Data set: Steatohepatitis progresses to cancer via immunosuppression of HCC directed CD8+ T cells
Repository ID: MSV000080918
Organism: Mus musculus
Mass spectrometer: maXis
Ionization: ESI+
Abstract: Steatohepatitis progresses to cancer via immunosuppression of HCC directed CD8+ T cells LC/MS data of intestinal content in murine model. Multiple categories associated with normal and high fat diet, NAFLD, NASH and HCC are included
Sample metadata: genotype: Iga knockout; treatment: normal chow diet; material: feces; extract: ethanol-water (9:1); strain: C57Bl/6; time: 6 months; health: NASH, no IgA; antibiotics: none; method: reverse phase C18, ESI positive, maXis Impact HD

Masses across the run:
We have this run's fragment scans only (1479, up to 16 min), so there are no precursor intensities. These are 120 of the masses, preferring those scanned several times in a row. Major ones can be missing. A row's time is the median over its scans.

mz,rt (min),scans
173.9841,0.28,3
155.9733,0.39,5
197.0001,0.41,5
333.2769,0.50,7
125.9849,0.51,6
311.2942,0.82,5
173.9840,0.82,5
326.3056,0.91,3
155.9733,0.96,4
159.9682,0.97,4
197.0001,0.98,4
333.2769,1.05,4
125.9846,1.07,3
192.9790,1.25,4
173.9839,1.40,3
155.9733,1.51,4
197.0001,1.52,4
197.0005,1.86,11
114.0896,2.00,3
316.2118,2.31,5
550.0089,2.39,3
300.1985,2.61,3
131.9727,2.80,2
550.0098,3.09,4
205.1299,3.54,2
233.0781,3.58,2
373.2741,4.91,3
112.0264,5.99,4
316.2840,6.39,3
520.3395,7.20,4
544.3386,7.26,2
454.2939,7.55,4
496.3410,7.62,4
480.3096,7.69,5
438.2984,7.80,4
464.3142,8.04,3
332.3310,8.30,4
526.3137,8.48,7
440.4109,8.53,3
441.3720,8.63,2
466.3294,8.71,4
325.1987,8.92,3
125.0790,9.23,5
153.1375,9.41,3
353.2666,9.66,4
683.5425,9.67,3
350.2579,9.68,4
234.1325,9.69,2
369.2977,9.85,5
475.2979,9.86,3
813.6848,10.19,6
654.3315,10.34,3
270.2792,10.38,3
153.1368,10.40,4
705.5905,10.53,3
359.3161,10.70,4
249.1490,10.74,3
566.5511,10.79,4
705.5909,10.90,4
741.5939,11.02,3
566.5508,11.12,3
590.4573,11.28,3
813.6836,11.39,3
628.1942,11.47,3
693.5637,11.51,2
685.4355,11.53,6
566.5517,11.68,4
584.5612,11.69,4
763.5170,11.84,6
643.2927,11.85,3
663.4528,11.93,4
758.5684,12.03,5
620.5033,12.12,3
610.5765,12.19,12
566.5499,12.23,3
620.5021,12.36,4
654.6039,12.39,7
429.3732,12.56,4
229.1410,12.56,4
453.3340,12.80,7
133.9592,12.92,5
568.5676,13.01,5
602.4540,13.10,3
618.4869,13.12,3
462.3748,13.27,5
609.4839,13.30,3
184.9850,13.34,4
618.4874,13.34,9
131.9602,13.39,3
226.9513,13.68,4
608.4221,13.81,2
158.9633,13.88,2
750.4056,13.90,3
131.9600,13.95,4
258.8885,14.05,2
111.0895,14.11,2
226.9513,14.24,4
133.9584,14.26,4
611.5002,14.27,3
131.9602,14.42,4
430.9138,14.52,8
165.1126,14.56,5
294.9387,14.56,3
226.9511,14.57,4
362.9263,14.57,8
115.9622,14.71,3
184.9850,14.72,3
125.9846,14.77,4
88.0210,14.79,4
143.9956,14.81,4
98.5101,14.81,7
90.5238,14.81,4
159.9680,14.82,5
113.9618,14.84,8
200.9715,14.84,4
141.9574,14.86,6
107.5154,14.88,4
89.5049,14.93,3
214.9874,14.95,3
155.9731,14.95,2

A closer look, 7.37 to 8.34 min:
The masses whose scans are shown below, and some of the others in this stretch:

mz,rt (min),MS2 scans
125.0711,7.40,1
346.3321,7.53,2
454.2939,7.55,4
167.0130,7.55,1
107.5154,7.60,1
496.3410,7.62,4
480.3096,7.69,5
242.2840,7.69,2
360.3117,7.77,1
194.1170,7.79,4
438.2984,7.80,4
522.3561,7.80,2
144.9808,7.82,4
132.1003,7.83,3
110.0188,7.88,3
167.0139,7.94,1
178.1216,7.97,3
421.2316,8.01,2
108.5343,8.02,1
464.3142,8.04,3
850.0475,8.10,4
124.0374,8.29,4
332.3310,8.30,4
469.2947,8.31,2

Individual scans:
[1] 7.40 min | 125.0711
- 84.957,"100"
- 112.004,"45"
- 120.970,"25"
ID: Ion formula probably C6H9N2O+.

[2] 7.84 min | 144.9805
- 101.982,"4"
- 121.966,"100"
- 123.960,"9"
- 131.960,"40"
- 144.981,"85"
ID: Likely inorganic or metal-containing ion. This scan alone may not settle the call.

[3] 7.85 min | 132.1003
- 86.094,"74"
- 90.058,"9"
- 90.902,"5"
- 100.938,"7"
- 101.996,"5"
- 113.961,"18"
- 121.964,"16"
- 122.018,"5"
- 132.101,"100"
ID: Ion formula C6H14NO2+; adduct and structure open. This scan alone may not settle the call.

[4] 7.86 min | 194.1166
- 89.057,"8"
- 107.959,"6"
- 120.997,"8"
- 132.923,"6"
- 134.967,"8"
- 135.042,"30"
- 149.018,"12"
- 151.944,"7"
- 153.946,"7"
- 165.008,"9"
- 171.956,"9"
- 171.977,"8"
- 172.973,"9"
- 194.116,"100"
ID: Ion formula C11H16NO2+; adduct and structure open. This scan alone may not settle the call.

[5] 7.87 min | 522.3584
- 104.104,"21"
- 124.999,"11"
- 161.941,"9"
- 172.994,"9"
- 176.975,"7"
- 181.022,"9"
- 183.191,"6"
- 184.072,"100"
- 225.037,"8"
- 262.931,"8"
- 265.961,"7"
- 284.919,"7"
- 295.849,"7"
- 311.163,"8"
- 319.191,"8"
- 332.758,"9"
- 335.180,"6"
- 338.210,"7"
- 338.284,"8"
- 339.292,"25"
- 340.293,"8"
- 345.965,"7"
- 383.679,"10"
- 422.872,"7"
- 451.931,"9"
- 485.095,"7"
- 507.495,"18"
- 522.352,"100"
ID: Ion formula probably C26H53NO7P+.
Peak assignments: 124.999 C2H6O4P+; 184.072 C5H15NO4P+; 311.163 C13H28O6P+; 338.210 C15H33NO5P+; 522.352 precursor

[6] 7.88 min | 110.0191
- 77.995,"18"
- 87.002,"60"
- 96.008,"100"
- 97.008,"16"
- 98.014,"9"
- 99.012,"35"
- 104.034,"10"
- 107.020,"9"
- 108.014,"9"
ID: Likely inorganic or metal-containing ion.

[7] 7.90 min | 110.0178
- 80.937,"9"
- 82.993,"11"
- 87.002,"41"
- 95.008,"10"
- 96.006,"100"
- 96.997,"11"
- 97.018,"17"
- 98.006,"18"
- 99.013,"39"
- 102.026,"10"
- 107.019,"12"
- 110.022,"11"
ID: Likely magnesium adduct ion: MgC2H7O2Na+. This scan alone may not settle the call.

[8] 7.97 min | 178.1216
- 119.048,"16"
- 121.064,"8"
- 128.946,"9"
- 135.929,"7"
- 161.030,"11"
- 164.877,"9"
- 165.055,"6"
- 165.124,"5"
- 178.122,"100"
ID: Ion formula C11H16NO+; adduct and structure open. This scan alone may not settle the call.

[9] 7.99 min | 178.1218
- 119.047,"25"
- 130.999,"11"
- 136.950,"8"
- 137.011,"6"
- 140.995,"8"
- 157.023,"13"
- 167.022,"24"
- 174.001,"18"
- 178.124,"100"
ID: Ion formula C11H16NO+; adduct and structure open. This scan alone may not settle the call.

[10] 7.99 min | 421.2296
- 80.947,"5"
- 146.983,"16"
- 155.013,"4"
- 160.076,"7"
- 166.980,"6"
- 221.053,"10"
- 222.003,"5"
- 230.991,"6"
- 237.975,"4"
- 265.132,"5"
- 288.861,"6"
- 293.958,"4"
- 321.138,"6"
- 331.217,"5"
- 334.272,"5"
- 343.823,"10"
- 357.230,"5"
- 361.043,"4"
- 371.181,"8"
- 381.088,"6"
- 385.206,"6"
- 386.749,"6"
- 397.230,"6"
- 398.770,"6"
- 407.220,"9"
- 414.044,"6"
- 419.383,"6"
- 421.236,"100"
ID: Ion formula C18H39NaO7P+; adduct and structure open. This scan alone may not settle the call.

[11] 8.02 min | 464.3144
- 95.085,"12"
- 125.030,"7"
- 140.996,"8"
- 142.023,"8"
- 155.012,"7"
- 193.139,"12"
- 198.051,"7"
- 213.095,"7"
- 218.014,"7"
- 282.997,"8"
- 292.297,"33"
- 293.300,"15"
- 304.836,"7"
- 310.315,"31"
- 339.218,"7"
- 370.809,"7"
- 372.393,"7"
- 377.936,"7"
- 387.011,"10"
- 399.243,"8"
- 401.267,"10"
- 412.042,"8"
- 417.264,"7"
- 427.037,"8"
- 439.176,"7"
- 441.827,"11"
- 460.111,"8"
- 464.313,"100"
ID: A weak lead: LPE O-18:2, C23H46NO6P, [M+H]+.

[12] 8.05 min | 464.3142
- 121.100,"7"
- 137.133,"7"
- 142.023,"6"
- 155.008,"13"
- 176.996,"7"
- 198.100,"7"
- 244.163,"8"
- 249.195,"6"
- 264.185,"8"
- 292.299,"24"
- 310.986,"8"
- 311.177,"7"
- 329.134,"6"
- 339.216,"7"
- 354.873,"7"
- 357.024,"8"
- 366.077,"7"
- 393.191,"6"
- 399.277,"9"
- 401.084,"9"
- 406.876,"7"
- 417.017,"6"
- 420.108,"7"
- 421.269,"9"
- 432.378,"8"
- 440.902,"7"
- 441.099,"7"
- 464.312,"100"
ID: Ion formula C23H47NO6P+; adduct and structure open. This scan alone may not settle the call.

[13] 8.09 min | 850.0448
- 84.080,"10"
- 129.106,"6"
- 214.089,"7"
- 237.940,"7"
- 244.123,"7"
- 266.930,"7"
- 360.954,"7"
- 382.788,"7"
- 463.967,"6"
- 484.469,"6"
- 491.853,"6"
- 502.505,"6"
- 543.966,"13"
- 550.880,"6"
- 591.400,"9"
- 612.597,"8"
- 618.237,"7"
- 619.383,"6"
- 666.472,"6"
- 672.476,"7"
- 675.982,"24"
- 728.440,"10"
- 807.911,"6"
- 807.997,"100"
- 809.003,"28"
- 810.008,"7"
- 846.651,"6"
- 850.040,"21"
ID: Losses from the precursor: C3H6 to 807.997. No formula scored well. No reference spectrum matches.

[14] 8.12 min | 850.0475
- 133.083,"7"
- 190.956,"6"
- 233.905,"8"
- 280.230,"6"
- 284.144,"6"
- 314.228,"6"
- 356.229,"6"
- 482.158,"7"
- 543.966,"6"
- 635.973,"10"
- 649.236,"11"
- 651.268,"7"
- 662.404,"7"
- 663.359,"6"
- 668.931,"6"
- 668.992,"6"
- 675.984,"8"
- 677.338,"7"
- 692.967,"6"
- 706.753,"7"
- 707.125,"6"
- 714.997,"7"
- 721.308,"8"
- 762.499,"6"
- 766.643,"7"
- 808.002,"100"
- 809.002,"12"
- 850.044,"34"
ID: Losses from the precursor: C3H6 to 808.002. No formula scored well. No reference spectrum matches.

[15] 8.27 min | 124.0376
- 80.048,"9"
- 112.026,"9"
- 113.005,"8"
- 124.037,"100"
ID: Likely inorganic or metal-containing ion. This scan alone may not settle the call.

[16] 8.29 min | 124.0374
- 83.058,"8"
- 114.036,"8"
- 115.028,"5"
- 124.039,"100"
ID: Likely inorganic or metal-containing ion. This scan alone may not settle the call.

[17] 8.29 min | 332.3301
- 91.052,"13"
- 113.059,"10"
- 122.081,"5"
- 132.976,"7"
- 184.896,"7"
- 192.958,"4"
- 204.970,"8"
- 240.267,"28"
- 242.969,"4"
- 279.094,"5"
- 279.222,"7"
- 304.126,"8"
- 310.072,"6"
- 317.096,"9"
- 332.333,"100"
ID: [M]+ of C23H42N: Benzyl-dimethyl-tetradecylammonium, CCCCCCCCCCCCCC[N+](C)(C)Cc1ccccc1, or an isomer much like it.

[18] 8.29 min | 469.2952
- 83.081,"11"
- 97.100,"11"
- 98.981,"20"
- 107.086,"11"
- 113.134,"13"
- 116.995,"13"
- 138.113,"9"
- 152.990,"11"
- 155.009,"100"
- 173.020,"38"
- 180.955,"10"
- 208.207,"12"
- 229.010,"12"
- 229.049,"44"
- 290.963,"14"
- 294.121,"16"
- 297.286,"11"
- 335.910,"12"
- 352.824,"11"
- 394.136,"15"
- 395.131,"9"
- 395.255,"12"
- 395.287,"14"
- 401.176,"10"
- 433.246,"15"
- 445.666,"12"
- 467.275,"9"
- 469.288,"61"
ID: Ion formula probably C22H46O8P+. This scan alone may not settle the call.

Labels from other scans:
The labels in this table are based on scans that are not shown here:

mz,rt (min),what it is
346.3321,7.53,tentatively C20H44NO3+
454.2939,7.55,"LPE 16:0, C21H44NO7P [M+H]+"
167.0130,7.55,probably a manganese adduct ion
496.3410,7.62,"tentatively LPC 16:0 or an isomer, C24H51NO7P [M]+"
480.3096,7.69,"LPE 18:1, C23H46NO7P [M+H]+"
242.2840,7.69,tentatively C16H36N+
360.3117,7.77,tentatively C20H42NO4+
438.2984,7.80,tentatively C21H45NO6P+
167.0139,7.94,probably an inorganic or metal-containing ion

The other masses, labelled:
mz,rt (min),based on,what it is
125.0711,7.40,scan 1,tentatively C6H9N2O+
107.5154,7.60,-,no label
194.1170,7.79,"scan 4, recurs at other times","probably C11H16NO2+ (perhaps background, or a peak's tail)"
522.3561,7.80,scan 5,tentatively C26H53NO7P+
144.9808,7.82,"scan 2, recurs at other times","probably an inorganic or metal-containing ion (perhaps background, or a peak's tail)"
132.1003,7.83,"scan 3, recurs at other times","probably C6H14NO2+ (perhaps background, or a peak's tail)"
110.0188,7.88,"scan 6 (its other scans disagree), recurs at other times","probably an inorganic or metal-containing ion (perhaps background, or a peak's tail)"
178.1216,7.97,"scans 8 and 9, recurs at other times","probably C11H16NO+ (perhaps background, or a peak's tail)"
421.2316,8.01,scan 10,probably C18H39NaO7P+
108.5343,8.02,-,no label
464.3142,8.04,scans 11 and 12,"tentatively LPE O-18:2, C23H46NO6P [M+H]+"
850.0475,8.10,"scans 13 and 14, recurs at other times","no label (perhaps background, or a peak's tail)"
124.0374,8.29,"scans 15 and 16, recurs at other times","probably an inorganic or metal-containing ion (perhaps background, or a peak's tail)"
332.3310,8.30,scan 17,"likely Benzyl-dimethyl-tetradecylammonium or an isomer, C23H42N [M]+, usually a lab contaminant"
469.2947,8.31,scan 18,tentatively C22H46O8P+